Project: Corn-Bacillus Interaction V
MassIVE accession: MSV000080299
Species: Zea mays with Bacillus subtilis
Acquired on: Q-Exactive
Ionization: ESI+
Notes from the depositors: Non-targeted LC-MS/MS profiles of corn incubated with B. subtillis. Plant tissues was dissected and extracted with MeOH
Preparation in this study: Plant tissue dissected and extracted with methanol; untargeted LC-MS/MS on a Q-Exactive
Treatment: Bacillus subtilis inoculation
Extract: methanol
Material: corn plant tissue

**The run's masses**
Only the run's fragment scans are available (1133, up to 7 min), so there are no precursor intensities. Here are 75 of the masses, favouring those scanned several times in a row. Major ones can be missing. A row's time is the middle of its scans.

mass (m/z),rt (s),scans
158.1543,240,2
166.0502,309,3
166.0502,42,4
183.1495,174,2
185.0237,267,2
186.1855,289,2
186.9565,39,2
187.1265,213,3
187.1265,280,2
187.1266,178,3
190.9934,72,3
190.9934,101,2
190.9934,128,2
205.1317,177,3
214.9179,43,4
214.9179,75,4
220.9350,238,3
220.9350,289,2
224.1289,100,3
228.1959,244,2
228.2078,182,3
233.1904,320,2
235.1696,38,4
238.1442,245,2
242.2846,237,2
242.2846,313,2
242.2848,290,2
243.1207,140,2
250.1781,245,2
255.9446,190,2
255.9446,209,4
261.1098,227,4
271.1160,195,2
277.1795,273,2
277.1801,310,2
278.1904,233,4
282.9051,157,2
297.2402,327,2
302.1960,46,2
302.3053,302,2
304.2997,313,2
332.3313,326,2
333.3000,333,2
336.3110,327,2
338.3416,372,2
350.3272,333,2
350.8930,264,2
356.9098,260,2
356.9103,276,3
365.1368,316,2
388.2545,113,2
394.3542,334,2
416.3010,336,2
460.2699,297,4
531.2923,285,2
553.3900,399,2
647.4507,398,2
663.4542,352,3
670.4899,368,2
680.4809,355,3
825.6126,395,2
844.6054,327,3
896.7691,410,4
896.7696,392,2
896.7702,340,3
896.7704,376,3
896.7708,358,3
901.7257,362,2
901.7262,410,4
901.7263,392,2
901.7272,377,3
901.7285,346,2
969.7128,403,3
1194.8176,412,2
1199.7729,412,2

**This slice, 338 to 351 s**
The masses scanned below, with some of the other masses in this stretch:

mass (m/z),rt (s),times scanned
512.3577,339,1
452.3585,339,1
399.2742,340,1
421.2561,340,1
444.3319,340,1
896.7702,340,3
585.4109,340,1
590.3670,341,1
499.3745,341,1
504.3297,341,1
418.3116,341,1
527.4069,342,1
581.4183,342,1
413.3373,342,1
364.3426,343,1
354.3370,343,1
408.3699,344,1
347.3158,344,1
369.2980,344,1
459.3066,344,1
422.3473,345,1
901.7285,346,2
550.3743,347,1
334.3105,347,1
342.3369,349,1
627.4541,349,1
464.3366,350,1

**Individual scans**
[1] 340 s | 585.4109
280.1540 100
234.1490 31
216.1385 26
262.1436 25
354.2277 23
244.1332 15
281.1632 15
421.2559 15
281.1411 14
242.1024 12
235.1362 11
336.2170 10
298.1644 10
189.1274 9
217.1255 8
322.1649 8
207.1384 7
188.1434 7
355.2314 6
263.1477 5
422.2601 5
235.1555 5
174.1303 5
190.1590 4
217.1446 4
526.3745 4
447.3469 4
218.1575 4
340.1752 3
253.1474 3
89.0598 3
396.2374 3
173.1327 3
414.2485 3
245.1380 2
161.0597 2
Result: Candidate ion formulas, none certain: C31H57N2O8+ 0.13. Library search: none.

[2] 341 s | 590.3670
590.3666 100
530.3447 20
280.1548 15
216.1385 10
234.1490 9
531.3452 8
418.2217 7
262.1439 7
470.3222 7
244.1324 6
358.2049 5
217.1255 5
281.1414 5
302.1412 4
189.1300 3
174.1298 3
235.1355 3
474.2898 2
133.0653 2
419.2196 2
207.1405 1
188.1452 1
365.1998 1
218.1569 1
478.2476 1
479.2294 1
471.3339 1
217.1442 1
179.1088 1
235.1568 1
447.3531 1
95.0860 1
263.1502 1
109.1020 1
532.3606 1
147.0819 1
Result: Mass differences fit C2H4O2 to 530.3447. Formula: undetermined. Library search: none.

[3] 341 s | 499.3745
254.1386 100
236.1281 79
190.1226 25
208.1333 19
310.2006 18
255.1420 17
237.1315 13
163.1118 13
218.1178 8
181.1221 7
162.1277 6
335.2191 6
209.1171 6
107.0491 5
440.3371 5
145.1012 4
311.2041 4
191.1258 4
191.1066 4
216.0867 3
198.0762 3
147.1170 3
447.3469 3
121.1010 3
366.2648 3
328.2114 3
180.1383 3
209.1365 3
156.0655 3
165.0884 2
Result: Best ion formula, uncertain: C27H51N2O6+. Confidence 0.61.
Peaks:
440.3371 C25H46NO5+ loss of C2H5NO
335.2191 C15H31N2O6+
310.2006 C17H28NO4+
254.1386 C13H20NO4+
236.1281 C13H18NO3+
218.1178 C13H16NO2+
209.1171 C12H17O3+
208.1333 C12H18NO2+
190.1226 C12H16NO+
181.1221 C11H17O2+
163.1118 C11H15O+
162.1277 C11H16N+
145.1012 C11H13+
107.0491 C7H7O+

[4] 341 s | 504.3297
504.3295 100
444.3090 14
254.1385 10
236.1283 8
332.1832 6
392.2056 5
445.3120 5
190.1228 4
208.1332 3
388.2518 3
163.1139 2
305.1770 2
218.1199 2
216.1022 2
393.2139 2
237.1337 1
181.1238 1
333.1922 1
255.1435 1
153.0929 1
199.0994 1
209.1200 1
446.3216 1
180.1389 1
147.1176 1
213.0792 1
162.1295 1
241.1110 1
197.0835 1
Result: Best ion formula, uncertain: C27H47NNaO6+. Confidence 0.61.
Peaks:
504.3295 C27H47NNaO6+ precursor
446.3216 C25H45NNaO4+ loss of C2H2O2
444.3090 C25H43NNaO4+ loss of C2H4O2
392.2056 C19H31NNaO6+
332.1832 C17H27NNaO4+
305.1770 C18H25O4+
236.1283 C13H18NO3+
216.1022 C13H14NO2+
208.1332 C12H18NO2+
190.1228 C12H16NO+
181.1238 C11H17O2+
180.1389 C11H18NO+
147.1176 C11H15+

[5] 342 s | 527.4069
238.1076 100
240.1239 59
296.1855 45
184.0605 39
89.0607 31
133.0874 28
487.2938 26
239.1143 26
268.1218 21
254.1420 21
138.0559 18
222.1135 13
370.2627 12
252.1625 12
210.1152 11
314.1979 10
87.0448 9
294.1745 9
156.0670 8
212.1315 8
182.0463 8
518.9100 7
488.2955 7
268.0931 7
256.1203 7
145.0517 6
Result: Candidate ion formulas, none certain: C29H55N2O6+ 0.23. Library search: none.

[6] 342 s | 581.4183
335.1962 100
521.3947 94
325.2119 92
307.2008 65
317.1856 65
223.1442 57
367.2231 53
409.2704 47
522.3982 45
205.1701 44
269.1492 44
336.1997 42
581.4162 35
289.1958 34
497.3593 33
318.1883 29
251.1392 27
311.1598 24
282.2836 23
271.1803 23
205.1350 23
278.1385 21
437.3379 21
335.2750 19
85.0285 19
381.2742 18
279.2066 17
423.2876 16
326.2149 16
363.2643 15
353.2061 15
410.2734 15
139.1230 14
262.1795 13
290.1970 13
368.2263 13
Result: Mass differences fit C2H4O2 to 521.3947. Candidate ion formulas, none certain: C32H57N2O7+ 0.28. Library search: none.

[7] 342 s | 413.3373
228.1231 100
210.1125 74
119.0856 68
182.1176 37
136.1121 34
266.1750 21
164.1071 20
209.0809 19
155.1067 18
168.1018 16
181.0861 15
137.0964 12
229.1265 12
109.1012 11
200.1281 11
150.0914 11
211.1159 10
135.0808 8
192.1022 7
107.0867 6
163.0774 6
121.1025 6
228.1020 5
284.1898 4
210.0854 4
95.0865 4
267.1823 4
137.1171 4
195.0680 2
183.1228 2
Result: Best ion formula, uncertain: C23H45N2O4+. Confidence 0.78.
Peaks:
228.1231 C11H18NO4+
210.1125 C11H16NO3+
209.0809 C11H13O4+
200.1281 C10H18NO3+
192.1022 C11H14NO2+
182.1176 C10H16NO2+
181.0861 C10H13O3+
168.1018 C9H14NO2+
164.1071 C10H14NO+
155.1067 C9H15O2+
150.0914 C9H12NO+
137.0964 C9H13O+
136.1121 C9H14N+
135.0808 C9H11O+
121.1025 C9H13+
119.0856 C9H11+
109.1012 C8H13+
107.0867 C8H11+

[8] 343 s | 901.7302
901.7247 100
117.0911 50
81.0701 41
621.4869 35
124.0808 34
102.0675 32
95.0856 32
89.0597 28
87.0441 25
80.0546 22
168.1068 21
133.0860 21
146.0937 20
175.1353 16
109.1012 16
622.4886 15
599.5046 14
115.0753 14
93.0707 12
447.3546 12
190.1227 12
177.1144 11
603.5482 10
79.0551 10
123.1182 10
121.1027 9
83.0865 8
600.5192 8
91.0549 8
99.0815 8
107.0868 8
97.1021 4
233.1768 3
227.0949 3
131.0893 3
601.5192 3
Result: Best ion formula, uncertain: C57H98NaO6+.
Peaks:
901.7247 C57H98NaO6+ precursor
233.1768 C12H25O4+
123.1182 C9H15+
117.0911 C6H13O2+
115.0753 C6H11O2+
109.1012 C8H13+
107.0868 C8H11+
99.0815 C6H11O+
97.1021 C7H13+
95.0856 C7H11+
93.0707 C7H9+
91.0549 C7H7+
87.0441 C4H7O2+
83.0865 C6H11+
81.0701 C6H9+
79.0551 C6H7+

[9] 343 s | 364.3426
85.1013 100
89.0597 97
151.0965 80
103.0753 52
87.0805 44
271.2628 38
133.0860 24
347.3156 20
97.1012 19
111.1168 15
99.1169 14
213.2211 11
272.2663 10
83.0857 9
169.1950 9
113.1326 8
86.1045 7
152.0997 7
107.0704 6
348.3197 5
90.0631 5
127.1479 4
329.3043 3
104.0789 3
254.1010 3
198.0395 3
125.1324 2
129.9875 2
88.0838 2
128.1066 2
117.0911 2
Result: Ion C20H46NO4+, likely [M+NH4]+ of C20H42O4; structure open. Confidence 0.90. Class: Organooxygen compounds.
Chance of each structure for C20H42O4 [M+NH4]+:
0.10 2-[2-(2-tetradecoxyethoxy)ethoxy]ethanol, CCCCCCCCCCCCCCOCCOCCOCCO
0.06 CCCCCCCCCCCCOCCOCC(C)OCC(C)O (in silico)
0.84 something else
Peaks:
347.3156 C20H43O4+ loss of NH3
271.2628 C17H35O2+
169.1950 C12H25+
151.0965 C6H15O4+
127.1479 C9H19+
113.1326 C8H17+
111.1168 C8H15+
107.0704 C4H11O3+
103.0753 C5H11O2+
99.1169 C7H15+
97.1012 C7H13+
87.0805 C5H11O+
85.1013 C6H13+
83.0857 C6H11+

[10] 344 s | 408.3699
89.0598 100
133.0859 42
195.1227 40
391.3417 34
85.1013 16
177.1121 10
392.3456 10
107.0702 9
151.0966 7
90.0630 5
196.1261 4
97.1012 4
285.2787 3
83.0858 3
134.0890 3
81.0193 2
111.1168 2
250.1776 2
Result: [M+NH4]+ of C22H46O5; a weak lead is 2-[2-[2-(2-tetradecoxyethoxy)ethoxy]ethoxy]ethanol, CCCCCCCCCCCCCCOCCOCCOCCOCCO or something close to it. Confidence 0.69. Class: Organooxygen compounds.
Peaks:
391.3417 C22H47O5+ loss of NH3
195.1227 C8H19O5+
151.0966 C6H15O4+
107.0702 C4H11O3+
85.1013 C6H13+

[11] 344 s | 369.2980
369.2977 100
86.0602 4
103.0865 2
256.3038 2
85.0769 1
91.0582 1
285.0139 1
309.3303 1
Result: Elutes with scan 9, and the two masses fit one molecule, C20H42O4, as [M+NH4]+ there and [M+Na]+ here. So this ion is probably C20H42NaO4+.

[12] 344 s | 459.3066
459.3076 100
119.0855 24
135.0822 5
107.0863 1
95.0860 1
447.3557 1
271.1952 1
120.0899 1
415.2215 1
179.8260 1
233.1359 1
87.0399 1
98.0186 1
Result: Formula: undetermined. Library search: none.

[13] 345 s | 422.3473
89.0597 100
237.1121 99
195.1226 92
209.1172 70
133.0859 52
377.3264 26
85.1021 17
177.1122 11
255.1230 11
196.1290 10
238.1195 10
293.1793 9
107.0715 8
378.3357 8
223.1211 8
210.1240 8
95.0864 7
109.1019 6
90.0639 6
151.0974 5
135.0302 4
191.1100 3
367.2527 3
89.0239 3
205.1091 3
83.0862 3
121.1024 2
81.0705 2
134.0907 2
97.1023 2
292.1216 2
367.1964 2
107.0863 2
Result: Ion C22H48NO6+, likely [M+NH4]+ of C22H44O6; structure open. Confidence 0.81.
Chance of each structure for C22H44O6 [M+NH4]+:
0.38 2-[2-[2-(2-hydroxyethoxy)ethoxy]ethoxy]ethyl tetradecanoate, CCCCCCCCCCCCCC(=O)OCCOCCOCCOCCO
0.62 something else
Peaks:
377.3264 C21H45O5+ loss of CH3NO
209.1172 C12H17O3+
195.1226 C8H19O5+
151.0974 C6H15O4+
109.1019 C8H13+
107.0715 C4H11O3+
95.0864 C7H11+
85.1021 C6H13+

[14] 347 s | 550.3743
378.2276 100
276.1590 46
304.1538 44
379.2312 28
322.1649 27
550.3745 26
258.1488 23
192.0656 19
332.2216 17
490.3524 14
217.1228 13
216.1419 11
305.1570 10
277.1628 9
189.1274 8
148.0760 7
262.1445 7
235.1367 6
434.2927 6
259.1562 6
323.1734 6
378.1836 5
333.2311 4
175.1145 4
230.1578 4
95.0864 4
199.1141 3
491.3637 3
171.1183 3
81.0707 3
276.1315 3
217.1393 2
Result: Best ion formula, uncertain: C31H52NO7+. This scan alone may not settle the call. Confidence 0.79.
Peaks:
550.3745 C31H52NO7+ precursor
490.3524 C29H48NO5+ loss of C2H4O2
434.2927 C25H40NO5+
378.2276 C21H32NO5+
332.2216 C20H30NO3+
322.1649 C17H24NO5+
304.1538 C17H22NO4+
276.1590 C16H22NO3+
262.1445 C15H20NO3+
258.1488 C16H20NO2+
217.1228 C14H17O2+
192.0656 C10H10NO3+
189.1274 C13H17O+
148.0760 C9H10NO+

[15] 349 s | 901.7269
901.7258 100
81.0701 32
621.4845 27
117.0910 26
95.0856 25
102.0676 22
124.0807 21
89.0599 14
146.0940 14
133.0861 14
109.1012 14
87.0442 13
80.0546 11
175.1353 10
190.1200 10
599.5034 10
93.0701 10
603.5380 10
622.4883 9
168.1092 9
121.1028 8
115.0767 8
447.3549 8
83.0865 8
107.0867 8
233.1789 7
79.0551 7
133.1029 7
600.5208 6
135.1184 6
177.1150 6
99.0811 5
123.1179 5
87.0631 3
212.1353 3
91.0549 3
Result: Best ion formula, uncertain: C57H98NaO6+.
Peaks:
901.7258 C57H98NaO6+ precursor
603.5380 C39H71O4+
123.1179 C9H15+
117.0910 C6H13O2+
115.0767 C6H11O2+
109.1012 C8H13+
107.0867 C8H11+
99.0811 C6H11O+
95.0856 C7H11+
93.0701 C7H9+
91.0549 C7H7+
87.0442 C4H7O2+
83.0865 C6H11+
81.0701 C6H9+
79.0551 C6H7+

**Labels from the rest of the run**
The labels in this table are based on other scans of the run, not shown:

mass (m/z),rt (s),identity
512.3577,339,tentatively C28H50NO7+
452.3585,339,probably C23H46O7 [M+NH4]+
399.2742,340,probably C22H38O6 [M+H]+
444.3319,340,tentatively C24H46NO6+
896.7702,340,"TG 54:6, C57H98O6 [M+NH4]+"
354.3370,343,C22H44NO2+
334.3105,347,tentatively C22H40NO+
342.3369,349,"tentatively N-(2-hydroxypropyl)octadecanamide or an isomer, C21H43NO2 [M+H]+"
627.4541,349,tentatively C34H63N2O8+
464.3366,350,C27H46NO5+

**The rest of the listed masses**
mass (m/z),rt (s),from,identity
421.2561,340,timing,probably [M+Na]+ of the molecule that gives 399.2742 (C22H38O6)
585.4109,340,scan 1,not assigned
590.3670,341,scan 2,not assigned
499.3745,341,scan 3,tentatively C27H51N2O6+
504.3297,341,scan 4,tentatively C27H47NNaO6+
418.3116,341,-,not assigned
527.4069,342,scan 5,not assigned
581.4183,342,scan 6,not assigned
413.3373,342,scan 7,tentatively C23H45N2O4+
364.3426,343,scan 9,probably C20H42O4 [M+NH4]+
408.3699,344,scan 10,"tentatively 2-[2-[2-(2-tetradecoxyethoxy)ethoxy]ethoxy]ethanol or an isomer, C22H46O5 [M+NH4]+, usually a lab contaminant"
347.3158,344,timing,probably [M+H]+ of the molecule that gives 364.3426 (C20H42O4)
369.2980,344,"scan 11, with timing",probably [M+Na]+ of the molecule that gives 364.3426 (C20H42O4)
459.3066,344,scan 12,not assigned
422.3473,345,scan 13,probably C22H44O6 [M+NH4]+
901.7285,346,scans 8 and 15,tentatively C57H98NaO6+
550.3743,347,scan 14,tentatively C31H52NO7+

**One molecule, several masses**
- At 340 s, 2 masses probably come from one molecule, C22H38O6: 399.2742 [M+H]+ and 421.2561 [M+Na]+.
- At 343 s, 3 masses probably come from one molecule, C20H42O4: 364.3426 [M+NH4]+, 347.3158 [M+H]+ and 369.2980 [M+Na]+.